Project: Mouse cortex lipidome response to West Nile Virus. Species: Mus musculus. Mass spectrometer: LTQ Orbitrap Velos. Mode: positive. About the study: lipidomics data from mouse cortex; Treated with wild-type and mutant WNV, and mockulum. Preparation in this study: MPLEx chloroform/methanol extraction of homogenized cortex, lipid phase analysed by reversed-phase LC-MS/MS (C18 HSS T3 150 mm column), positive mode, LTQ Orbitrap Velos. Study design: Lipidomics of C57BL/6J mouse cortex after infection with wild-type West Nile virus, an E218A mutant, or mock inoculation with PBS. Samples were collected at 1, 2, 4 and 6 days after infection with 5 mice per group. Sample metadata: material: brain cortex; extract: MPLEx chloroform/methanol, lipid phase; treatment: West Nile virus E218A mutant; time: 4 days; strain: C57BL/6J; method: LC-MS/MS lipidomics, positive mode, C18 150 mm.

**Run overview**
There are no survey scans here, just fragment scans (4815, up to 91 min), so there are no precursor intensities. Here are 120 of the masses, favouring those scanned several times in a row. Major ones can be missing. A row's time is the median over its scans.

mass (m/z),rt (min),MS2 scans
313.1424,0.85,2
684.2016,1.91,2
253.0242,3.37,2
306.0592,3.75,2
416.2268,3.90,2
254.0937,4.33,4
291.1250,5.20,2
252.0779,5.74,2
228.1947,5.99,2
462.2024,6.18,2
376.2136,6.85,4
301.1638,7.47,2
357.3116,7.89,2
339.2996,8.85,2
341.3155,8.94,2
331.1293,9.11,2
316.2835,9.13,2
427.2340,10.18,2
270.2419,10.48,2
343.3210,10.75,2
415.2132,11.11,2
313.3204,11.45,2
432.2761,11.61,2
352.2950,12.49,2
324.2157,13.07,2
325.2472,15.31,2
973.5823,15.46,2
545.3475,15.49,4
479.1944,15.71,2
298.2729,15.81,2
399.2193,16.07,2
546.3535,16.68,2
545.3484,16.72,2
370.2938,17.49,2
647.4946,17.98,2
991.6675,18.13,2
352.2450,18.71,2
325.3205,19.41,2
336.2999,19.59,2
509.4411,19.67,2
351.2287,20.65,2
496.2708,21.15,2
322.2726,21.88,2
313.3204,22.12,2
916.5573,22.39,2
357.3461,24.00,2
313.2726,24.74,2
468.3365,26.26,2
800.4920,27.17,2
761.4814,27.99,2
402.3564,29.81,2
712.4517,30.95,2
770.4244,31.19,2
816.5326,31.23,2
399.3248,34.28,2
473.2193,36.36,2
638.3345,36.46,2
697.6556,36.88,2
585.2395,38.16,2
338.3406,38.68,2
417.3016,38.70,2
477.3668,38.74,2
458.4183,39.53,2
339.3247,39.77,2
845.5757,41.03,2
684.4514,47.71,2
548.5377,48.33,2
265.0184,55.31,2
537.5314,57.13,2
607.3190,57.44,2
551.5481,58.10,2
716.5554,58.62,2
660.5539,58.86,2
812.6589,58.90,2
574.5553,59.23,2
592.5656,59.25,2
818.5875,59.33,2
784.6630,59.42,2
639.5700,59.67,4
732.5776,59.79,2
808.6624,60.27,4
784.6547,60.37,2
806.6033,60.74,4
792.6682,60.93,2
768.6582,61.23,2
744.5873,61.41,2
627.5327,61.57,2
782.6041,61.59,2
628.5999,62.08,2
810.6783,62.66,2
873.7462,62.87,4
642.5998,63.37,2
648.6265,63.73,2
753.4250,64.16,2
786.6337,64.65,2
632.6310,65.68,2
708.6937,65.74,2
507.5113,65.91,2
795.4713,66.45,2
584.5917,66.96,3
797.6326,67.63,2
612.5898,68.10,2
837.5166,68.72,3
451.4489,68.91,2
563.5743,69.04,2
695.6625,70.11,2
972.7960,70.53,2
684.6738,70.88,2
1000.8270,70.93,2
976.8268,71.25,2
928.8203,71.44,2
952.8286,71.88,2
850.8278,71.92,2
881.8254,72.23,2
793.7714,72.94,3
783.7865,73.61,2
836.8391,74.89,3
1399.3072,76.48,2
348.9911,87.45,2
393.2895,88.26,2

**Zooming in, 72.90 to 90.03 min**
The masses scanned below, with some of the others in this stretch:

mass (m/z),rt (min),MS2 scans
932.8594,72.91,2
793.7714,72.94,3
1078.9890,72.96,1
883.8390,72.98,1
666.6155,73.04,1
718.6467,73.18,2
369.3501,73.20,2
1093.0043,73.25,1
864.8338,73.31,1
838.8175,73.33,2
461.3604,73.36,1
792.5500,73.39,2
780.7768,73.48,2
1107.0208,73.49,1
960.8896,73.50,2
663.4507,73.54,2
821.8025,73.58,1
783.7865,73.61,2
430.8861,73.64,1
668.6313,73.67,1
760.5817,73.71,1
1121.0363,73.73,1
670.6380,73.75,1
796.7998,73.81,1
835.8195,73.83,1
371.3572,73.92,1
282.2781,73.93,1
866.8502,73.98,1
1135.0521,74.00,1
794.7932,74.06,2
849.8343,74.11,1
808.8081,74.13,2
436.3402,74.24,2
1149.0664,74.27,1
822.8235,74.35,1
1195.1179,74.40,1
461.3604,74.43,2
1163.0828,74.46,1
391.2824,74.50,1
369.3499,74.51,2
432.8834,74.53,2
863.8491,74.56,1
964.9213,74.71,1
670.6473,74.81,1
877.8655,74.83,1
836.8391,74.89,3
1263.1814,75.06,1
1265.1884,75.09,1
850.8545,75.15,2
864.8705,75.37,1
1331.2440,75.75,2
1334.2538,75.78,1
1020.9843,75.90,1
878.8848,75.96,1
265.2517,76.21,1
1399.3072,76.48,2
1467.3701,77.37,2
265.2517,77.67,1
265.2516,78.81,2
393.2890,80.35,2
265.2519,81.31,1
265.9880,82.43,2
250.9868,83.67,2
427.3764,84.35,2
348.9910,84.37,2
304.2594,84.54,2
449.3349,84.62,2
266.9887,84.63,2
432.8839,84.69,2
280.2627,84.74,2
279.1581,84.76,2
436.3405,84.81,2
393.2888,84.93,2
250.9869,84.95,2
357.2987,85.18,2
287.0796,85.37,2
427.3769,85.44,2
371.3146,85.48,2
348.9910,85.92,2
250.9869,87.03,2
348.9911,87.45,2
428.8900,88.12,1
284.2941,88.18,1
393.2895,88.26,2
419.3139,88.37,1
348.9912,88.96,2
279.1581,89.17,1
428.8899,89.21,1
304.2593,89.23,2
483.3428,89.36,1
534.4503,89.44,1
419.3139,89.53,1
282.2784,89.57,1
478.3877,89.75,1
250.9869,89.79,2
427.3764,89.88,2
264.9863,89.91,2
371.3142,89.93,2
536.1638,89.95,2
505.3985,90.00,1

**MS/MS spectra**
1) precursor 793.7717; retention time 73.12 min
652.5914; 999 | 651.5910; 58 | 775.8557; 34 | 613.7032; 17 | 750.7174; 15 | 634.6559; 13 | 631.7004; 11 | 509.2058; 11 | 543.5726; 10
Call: Tentative composition C50H101N2O4+. A better scan would help confirm this. Some main peaks are unassigned, so the spectrum may be mixed.

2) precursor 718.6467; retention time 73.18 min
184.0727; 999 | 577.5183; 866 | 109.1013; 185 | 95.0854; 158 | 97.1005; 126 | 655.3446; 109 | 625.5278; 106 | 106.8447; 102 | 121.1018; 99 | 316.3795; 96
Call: Fragments with one fitting formula: 109.1013 C8H13+, 97.1005 C7H13+, 95.0854 C7H11+.

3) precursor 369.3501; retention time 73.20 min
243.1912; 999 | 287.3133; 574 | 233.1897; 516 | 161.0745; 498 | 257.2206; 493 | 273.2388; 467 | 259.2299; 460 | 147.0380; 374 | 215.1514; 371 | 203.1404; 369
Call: The ion is C27H45+. A better scan would help confirm this. Some main peaks are unassigned, so the spectrum may be mixed.

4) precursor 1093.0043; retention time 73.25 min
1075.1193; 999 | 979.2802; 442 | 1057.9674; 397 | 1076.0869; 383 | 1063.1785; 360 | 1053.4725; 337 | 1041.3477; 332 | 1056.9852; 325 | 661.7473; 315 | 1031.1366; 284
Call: Precursor loses H2O + NH3 to 1057.9674, 2 H2O to 1056.9852.

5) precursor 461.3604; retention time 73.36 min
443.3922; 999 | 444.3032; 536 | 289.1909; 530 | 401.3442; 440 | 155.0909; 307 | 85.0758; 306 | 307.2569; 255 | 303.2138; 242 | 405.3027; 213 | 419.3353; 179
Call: The ion is C29H49O4+. A better scan would help confirm this. Some main peaks are unassigned, so the spectrum may be mixed.

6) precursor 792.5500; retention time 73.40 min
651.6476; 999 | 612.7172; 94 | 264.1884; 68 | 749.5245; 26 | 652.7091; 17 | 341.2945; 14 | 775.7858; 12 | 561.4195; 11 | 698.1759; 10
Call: Tentative composition C45H79NO8P+. Some main peaks are unassigned, so the spectrum may be mixed.

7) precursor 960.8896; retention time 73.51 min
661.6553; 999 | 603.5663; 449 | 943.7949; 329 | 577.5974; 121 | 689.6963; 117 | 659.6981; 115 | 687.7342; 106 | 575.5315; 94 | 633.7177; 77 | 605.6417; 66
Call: Tentative composition C61H118NO6+.

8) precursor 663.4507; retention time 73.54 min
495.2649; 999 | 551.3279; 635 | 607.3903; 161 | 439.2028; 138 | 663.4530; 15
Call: Likely Tris(2,4-di-tert-butylphenyl)phosphate, CC(C)(C)c1ccc(OP(=O)(Oc2ccc(C(C)(C)C)cc2C(C)(C)C)Oc2ccc(C(C)(C)C)cc2C(C)(C)C)c(C(C)(C)C)c1 (C42H63O4P, [M+H]+). Likely class: Organic phosphoric acids and derivatives.
Fragment ions:
439.2028 C26H32O4P+
495.2649 C30H40O4P+
551.3279 C34H48O4P+
607.3903 C38H56O4P+ (loss of C4H8)
663.4530 C42H64O4P+ (precursor)
Candidates for C42H63O4P [M+H]+, with the chance of each:
Tris(2,4-di-tert-butylphenyl)phosphate, CC(C)(C)c1ccc(OP(=O)(Oc2ccc(C(C)(C)C)cc2C(C)(C)C)Oc2ccc(C(C)(C)C)cc2C(C)(C)C)c(C(C)(C)C)c1 80%
tris(3,5-ditert-butylphenyl) phosphate, CC(C)(C)c1cc(OP(=O)(Oc2cc(C(C)(C)C)cc(C(C)(C)C)c2)Oc2cc(C(C)(C)C)cc(C(C)(C)C)c2)cc(C(C)(C)C)c1 4%
something else 16%

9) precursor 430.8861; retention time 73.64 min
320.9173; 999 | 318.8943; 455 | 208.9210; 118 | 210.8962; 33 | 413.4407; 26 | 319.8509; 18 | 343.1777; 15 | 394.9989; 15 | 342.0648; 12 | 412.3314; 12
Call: Likely inorganic or metal-containing ion.

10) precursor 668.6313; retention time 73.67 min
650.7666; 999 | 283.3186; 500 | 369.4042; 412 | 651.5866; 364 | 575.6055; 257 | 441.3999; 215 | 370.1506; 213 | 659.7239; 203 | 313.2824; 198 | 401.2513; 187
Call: Tentative composition C45H82NO2+. A better scan would help confirm this.

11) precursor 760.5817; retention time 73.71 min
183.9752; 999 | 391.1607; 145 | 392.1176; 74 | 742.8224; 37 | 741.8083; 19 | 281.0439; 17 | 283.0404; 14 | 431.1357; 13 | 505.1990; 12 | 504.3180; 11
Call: Tentative composition C42H83NO8P+. A better scan would help confirm this.

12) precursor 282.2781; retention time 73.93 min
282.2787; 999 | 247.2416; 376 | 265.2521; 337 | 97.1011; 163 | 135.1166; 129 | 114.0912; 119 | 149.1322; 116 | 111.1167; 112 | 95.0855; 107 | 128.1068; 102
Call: A weak lead: FA 18:1 amide, C18H35NO, [M+H]+.
Fragment ions:
95.0855 C7H11+
97.1011 C7H13+
111.1167 C8H15+
114.0912 C6H12NO+
128.1068 C7H14NO+
135.1166 C10H15+
149.1322 C11H17+
247.2416 C18H31+ (loss of H2O + NH3)
265.2521 C18H33O+ (loss of NH3)
282.2787 C18H36NO+ (precursor)

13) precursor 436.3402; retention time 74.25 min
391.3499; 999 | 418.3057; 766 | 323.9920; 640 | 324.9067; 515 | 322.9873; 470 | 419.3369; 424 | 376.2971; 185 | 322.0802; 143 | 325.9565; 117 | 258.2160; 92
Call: Tentative composition C26H46NO4+. A better scan would help confirm this. Some main peaks are unassigned, so the spectrum may be mixed.

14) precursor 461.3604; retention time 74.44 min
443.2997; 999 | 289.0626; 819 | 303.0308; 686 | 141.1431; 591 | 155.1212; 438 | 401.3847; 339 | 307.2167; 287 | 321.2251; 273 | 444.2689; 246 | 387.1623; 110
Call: The ion is C29H49O4+. A better scan would help confirm this. Some main peaks are unassigned, so the spectrum may be mixed.

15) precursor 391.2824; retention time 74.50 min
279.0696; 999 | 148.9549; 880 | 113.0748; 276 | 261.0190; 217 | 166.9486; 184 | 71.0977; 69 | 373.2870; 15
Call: Tentative composition C24H39O4+. A better scan would help confirm this. Some main peaks are unassigned, so the spectrum may be mixed.

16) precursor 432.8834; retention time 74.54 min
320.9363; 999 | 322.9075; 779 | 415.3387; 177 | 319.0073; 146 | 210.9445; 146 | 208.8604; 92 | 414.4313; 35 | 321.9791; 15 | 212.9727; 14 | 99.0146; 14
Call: Likely inorganic or metal-containing ion. A better scan would help confirm this.

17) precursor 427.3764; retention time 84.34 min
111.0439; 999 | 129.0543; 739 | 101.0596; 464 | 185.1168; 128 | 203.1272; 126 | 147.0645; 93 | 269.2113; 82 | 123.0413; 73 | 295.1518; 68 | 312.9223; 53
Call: Likely formula C26H50O4 ([M+H]+, ion C26H51O4+). Likely class: Fatty Acyls.
Fragment ions:
101.0596 C5H9O2+
111.0439 C6H7O2+
129.0543 C6H9O3+
147.0645 C6H11O4+
185.1168 C10H17O3+
203.1272 C10H19O4+
269.2113 C16H29O3+
Candidates for C26H50O4 [M+H]+, with the chance of each:
bis(8-methylnonyl) hexanedioate, CC(C)CCCCCCCOC(=O)CCCCC(=O)OCCCCCCCC(C)C 21%
didecyl hexanedioate, CCCCCCCCCCOC(=O)CCCCC(=O)OCCCCCCCCCC 8%
bis(5-methyl-2-propan-2-ylhexyl) hexanedioate, CC(C)CCC(COC(=O)CCCCC(=O)OCC(CCC(C)C)C(C)C)C(C)C 3%
something else 68%

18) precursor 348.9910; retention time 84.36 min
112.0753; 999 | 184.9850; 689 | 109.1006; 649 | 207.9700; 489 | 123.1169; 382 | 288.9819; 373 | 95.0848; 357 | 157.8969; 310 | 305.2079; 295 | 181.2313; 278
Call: Fragments with one fitting formula: 123.1169 C9H15+, 109.1006 C8H13+, 95.0848 C7H11+.

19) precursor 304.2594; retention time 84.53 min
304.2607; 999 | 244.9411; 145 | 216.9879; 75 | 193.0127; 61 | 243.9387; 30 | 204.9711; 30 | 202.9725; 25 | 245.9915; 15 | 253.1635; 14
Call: The ion is C18H35NNaO+. This ion alone may not settle the call.

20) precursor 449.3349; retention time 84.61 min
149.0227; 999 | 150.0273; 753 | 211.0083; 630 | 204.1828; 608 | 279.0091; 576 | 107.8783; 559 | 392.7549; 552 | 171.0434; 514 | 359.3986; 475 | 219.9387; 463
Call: Tentative composition C26H45N2O4+. A better scan would help confirm this.

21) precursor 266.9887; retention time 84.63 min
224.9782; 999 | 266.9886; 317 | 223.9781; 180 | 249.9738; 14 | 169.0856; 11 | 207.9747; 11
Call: Likely inorganic or metal-containing ion.

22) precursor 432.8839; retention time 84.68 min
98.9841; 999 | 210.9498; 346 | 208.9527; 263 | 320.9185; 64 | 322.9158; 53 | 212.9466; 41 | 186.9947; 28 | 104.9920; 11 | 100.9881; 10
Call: Likely inorganic or metal-containing ion.

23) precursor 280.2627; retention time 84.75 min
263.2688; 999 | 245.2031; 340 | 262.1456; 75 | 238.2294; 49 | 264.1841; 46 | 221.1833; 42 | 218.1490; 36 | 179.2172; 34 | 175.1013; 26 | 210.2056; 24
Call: The ion is C18H34NO+. A better scan would help confirm this. Some main peaks are unassigned, so the spectrum may be mixed.

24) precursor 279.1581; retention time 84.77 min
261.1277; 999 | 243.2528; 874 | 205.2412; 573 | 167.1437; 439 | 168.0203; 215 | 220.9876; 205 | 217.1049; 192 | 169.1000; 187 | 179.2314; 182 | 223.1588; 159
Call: The ion is C16H23O4+. A better scan would help confirm this. Some main peaks are unassigned, so the spectrum may be mixed.

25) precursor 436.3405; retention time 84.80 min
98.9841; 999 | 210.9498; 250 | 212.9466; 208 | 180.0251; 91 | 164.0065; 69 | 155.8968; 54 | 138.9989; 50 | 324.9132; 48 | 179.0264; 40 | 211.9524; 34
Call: Tentative composition C26H46NO4+. A better scan would help confirm this. Some main peaks are unassigned, so the spectrum may be mixed.

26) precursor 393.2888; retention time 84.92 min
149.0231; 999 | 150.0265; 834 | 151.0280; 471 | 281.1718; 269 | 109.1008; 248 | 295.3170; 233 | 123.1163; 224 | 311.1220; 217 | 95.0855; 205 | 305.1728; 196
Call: Fragments with one fitting formula: 123.1163 C9H15+, 109.1008 C8H13+, 95.0855 C7H11+.

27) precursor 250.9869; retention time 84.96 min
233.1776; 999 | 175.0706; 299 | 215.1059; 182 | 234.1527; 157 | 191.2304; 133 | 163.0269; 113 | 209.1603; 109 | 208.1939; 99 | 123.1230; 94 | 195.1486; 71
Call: Likely inorganic or metal-containing ion. A better scan would help confirm this.

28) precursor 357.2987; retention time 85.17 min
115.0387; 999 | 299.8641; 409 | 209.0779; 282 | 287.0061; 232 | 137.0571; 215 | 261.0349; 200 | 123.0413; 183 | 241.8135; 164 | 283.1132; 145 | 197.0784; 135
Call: Likely formula C21H40O4 ([M+H]+, ion C21H41O4+).

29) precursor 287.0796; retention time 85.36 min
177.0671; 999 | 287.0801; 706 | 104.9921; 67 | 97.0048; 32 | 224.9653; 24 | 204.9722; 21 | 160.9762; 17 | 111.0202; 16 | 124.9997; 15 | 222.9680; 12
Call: Tentative composition C9H21O6P2+.
Fragment ions:
177.0671 C7H14O3P+
287.0801 C9H21O6P2+ (precursor)
Candidates for C9H20O6P2 [M+H]+, with the chance of each:
CCC1(COP(C)(=O)OC)COP(C)(=O)OC1 29%
something else 71%

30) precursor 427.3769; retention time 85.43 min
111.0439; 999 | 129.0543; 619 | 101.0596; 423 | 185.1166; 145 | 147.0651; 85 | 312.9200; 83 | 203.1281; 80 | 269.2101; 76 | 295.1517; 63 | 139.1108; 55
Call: Likely formula C26H50O4 ([M+H]+, ion C26H51O4+). Likely class: Fatty Acyls.
Fragment ions:
101.0596 C5H9O2+
111.0439 C6H7O2+
129.0543 C6H9O3+
139.1108 C9H15O+
147.0651 C6H11O4+
185.1166 C10H17O3+
203.1281 C10H19O4+
269.2101 C16H29O3+
Candidates for C26H50O4 [M+H]+, with the chance of each:
bis(8-methylnonyl) hexanedioate, CC(C)CCCCCCCOC(=O)CCCCC(=O)OCCCCCCCC(C)C 21%
didecyl hexanedioate, CCCCCCCCCCOC(=O)CCCCC(=O)OCCCCCCCCCC 8%
bis(5-methyl-2-propan-2-ylhexyl) hexanedioate, CC(C)CCC(COC(=O)CCCCC(=O)OCC(CCC(C)C)C(C)C)C(C)C 3%
something else 68%

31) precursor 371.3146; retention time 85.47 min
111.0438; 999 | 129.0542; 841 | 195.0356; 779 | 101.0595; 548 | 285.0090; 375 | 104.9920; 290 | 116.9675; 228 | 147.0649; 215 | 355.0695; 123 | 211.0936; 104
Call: [M+H]+ of C22H42O4; a weak lead is Di(2-ethylhexyl) adipate, CCCCC(CC)COC(=O)CCCCC(=O)OCC(CC)CCCC or something close to it. Likely class: Fatty Acyls.
Fragment ions:
101.0595 C5H9O2+
111.0438 C6H7O2+
129.0542 C6H9O3+
147.0649 C6H11O4+
Candidates for C22H42O4 [M+H]+, with the chance of each:
Di(2-ethylhexyl) adipate, CCCCC(CC)COC(=O)CCCCC(=O)OCC(CC)CCCC 38%
Dioctyl adipate, CCCCCCCCOC(=O)CCCCC(=O)OCCCCCCCC 5%
something else 57%

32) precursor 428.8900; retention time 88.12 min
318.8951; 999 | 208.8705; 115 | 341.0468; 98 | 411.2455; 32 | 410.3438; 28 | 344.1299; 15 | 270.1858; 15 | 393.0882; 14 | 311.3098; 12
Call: Likely inorganic or metal-containing ion. A better scan would help confirm this.

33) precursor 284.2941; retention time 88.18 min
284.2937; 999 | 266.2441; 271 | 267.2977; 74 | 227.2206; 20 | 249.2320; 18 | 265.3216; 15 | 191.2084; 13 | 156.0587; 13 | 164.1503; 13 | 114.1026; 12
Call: Tentative composition C18H38NO+.

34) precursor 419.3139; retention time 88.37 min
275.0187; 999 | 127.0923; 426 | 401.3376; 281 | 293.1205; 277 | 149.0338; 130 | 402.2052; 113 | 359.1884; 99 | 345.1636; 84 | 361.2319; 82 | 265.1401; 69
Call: Tentative composition C26H43O4+. A better scan would help confirm this. Some main peaks are unassigned, so the spectrum may be mixed.

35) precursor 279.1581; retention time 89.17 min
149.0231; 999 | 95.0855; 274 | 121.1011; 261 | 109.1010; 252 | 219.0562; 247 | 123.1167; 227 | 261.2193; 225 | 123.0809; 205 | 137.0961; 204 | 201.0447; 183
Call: Likely formula C16H22O4 ([M+H]+, ion C16H23O4+). Likely class: Benzene and substituted derivatives.
Fragment ions:
95.0855 C7H11+
109.1010 C8H13+
121.1011 C9H13+
123.0809 C8H11O+
123.1167 C9H15+
137.0961 C9H13O+
149.0231 C8H5O3+
Candidates for C16H22O4 [M+H]+, with the chance of each:
Dibutyl phthalate, CCCCOC(=O)c1ccccc1C(=O)OCCCC 7%
Octyl hydrogen phthalate, CCCCCCCCOC(=O)c1ccccc1C(=O)O 4%
something else 89%

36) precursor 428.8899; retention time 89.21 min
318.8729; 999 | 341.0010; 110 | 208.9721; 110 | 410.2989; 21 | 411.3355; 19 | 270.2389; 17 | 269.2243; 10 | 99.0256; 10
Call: The ion is C9H16Cl6O4P+. A better scan would help confirm this.

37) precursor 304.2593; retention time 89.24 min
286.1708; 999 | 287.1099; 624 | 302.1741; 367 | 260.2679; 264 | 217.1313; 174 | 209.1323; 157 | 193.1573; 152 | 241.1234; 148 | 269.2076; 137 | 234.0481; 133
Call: The ion is C18H35NNaO+. This ion alone may not settle the call. Some main peaks are unassigned, so the spectrum may be mixed.

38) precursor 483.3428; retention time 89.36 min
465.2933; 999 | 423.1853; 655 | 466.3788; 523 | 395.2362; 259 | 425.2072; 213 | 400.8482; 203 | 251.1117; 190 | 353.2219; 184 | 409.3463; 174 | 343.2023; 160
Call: Tentative composition C29H48NaO4+. A better scan would help confirm this.

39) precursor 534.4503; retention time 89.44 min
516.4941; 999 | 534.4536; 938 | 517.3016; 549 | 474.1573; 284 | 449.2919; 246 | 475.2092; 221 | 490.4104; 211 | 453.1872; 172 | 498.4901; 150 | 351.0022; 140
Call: Tentative composition C33H60NO4+. A better scan would help confirm this. Some main peaks are unassigned, so the spectrum may be mixed.

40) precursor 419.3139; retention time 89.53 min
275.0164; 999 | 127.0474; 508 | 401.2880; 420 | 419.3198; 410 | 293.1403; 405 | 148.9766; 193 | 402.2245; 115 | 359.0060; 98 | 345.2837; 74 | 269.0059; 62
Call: Tentative composition C26H43O4+. A better scan would help confirm this. Some main peaks are unassigned, so the spectrum may be mixed.

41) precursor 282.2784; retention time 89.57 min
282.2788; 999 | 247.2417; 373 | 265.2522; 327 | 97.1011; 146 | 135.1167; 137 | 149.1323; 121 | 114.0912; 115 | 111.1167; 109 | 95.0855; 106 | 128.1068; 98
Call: A weak lead: FA 18:1 amide, C18H35NO, [M+H]+.
Fragment ions:
95.0855 C7H11+
97.1011 C7H13+
111.1167 C8H15+
114.0912 C6H12NO+
128.1068 C7H14NO+
135.1167 C10H15+
149.1323 C11H17+
247.2417 C18H31+ (loss of H2O + NH3)
265.2522 C18H33O+ (loss of NH3)
282.2788 C18H36NO+ (precursor)

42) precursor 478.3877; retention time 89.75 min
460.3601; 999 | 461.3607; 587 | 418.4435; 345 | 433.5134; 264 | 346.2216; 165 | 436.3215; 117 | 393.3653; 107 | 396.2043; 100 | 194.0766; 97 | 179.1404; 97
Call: Tentative composition C29H52NO4+.

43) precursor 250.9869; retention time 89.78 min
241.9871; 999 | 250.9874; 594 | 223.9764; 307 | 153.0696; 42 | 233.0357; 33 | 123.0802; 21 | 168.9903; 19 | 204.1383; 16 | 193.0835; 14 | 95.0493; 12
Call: Likely inorganic or metal-containing ion.

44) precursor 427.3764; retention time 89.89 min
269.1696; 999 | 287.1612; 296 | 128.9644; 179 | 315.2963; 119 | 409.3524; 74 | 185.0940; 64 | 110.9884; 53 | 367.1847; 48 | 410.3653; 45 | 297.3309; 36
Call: The ion is C26H51O4+. A better scan would help confirm this. Some main peaks are unassigned, so the spectrum may be mixed.

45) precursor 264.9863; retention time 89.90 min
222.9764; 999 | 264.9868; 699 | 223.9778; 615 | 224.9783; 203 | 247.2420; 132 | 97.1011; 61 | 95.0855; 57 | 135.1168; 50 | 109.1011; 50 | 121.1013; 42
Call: Precursor loses C2H2O to 222.9764.

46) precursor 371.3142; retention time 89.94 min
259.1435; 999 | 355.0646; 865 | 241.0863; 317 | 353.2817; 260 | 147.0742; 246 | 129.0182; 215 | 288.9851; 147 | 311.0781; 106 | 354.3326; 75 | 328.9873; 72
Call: The ion is C22H43O4+. A better scan would help confirm this. Some main peaks are unassigned, so the spectrum may be mixed.

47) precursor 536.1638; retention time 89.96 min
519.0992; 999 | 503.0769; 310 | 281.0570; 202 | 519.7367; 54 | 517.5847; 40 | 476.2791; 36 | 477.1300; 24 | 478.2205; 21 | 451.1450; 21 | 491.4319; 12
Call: Likely siloxane background ion. A better scan would help confirm this.

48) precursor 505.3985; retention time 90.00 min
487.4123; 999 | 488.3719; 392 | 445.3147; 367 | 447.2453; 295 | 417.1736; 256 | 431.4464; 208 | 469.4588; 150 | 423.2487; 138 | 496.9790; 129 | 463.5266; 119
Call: Tentative composition C30H53N2O4+. A better scan would help confirm this.

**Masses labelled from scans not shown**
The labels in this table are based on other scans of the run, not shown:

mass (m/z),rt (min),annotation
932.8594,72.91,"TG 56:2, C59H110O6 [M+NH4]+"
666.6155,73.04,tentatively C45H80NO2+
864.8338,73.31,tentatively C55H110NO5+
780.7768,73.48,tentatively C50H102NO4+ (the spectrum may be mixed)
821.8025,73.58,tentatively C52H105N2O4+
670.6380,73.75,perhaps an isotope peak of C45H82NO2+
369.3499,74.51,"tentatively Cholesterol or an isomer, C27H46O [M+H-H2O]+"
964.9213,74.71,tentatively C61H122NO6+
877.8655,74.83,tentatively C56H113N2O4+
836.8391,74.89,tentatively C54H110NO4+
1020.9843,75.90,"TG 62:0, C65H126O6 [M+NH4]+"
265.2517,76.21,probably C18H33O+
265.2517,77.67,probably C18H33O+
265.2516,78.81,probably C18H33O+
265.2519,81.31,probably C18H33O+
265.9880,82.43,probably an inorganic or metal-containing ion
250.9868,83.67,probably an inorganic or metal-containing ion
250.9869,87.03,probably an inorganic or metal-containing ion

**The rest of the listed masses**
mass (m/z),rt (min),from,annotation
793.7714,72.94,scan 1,tentatively C50H101N2O4+ (the spectrum may be mixed)
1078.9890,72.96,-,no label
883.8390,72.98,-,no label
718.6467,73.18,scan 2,no label
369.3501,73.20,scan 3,probably C27H45+ (the spectrum may be mixed)
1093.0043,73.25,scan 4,no label
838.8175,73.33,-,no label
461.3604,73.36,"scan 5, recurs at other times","probably C29H49O4+ (the spectrum may be mixed) (perhaps background, or a peak's tail)"
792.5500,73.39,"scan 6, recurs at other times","tentatively C45H79NO8P+ (the spectrum may be mixed) (perhaps background, or a peak's tail)"
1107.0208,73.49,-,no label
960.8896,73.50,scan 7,tentatively C61H118NO6+
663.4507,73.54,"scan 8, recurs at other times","likely Tris(2,4-di-tert-butylphenyl)phosphate, C42H63O4P [M+H]+, usually a lab contaminant (perhaps background, or a peak's tail)"
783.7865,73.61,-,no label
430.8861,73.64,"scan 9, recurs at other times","probably an inorganic or metal-containing ion (perhaps background, or a peak's tail)"
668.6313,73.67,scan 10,tentatively C45H82NO2+
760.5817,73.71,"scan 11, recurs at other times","tentatively C42H83NO8P+ (perhaps background, or a peak's tail)"
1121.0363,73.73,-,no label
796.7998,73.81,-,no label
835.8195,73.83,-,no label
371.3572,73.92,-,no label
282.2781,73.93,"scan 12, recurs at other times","tentatively FA 18:1 amide, C18H35NO [M+H]+, usually a lab contaminant (perhaps background, or a peak's tail)"
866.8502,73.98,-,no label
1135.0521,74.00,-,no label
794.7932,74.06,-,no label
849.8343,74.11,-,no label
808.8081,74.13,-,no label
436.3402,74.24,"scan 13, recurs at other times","tentatively C26H46NO4+ (the spectrum may be mixed) (perhaps background, or a peak's tail)"
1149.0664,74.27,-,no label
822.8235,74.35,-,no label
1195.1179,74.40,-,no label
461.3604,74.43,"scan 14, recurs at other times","probably C29H49O4+ (the spectrum may be mixed) (perhaps background, or a peak's tail)"
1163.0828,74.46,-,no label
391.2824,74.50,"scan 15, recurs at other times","tentatively C24H39O4+ (the spectrum may be mixed) (perhaps background, or a peak's tail)"
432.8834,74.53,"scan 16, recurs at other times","probably an inorganic or metal-containing ion (perhaps background, or a peak's tail)"
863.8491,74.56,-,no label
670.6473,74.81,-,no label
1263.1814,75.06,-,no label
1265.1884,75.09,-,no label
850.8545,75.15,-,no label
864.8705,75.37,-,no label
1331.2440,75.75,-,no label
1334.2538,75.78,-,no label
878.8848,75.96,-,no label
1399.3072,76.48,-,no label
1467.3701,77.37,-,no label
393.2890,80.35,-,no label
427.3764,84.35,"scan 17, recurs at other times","probably C26H50O4 [M+H]+ (perhaps background, or a peak's tail)"
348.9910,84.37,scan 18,no label
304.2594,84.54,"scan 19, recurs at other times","probably C18H35NNaO+ (perhaps background, or a peak's tail)"
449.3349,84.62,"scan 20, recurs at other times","tentatively C26H45N2O4+ (perhaps background, or a peak's tail)"
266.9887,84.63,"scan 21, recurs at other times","probably an inorganic or metal-containing ion (perhaps background, or a peak's tail)"
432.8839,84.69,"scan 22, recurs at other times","probably an inorganic or metal-containing ion (perhaps background, or a peak's tail)"
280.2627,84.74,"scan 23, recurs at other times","probably C18H34NO+ (the spectrum may be mixed) (perhaps background, or a peak's tail)"
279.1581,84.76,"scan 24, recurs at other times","probably C16H23O4+ (the spectrum may be mixed) (perhaps background, or a peak's tail)"
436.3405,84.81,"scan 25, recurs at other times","tentatively C26H46NO4+ (the spectrum may be mixed) (perhaps background, or a peak's tail)"
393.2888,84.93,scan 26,no label
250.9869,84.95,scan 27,probably an inorganic or metal-containing ion
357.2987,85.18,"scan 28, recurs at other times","probably C21H40O4 [M+H]+ (perhaps background, or a peak's tail)"
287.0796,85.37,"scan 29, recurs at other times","tentatively C9H21O6P2+ (perhaps background, or a peak's tail)"
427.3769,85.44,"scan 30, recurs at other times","probably C26H50O4 [M+H]+ (perhaps background, or a peak's tail)"
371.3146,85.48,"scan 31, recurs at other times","tentatively Di(2-ethylhexyl) adipate or an isomer, C22H42O4 [M+H]+, usually a lab contaminant (perhaps background, or a peak's tail)"
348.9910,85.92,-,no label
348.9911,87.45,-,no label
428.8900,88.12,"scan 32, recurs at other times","probably an inorganic or metal-containing ion (perhaps background, or a peak's tail)"
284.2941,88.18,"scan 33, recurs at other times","tentatively C18H38NO+ (perhaps background, or a peak's tail)"
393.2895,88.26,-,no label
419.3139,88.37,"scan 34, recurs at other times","tentatively C26H43O4+ (the spectrum may be mixed) (perhaps background, or a peak's tail)"
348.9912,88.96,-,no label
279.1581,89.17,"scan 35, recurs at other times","probably C16H22O4 [M+H]+ (perhaps background, or a peak's tail)"
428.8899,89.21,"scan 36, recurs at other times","probably C9H16Cl6O4P+ (perhaps background, or a peak's tail)"
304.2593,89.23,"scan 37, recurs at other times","probably C18H35NNaO+ (the spectrum may be mixed) (perhaps background, or a peak's tail)"
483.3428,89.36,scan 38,tentatively C29H48NaO4+
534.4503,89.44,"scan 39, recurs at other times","tentatively C33H60NO4+ (the spectrum may be mixed) (perhaps background, or a peak's tail)"
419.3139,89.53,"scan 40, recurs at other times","tentatively C26H43O4+ (the spectrum may be mixed) (perhaps background, or a peak's tail)"
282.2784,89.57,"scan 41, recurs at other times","tentatively FA 18:1 amide, C18H35NO [M+H]+, usually a lab contaminant (perhaps background, or a peak's tail)"
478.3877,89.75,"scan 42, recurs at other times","tentatively C29H52NO4+ (perhaps background, or a peak's tail)"
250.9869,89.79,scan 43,probably an inorganic or metal-containing ion
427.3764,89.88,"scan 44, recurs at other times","probably C26H51O4+ (the spectrum may be mixed) (perhaps background, or a peak's tail)"
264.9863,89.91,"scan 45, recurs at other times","no label (perhaps background, or a peak's tail)"
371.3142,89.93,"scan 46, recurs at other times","probably C22H43O4+ (the spectrum may be mixed) (perhaps background, or a peak's tail)"
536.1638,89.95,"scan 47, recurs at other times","probably a siloxane background ion (perhaps background, or a peak's tail)"
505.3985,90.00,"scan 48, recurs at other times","tentatively C30H53N2O4+ (perhaps background, or a peak's tail)"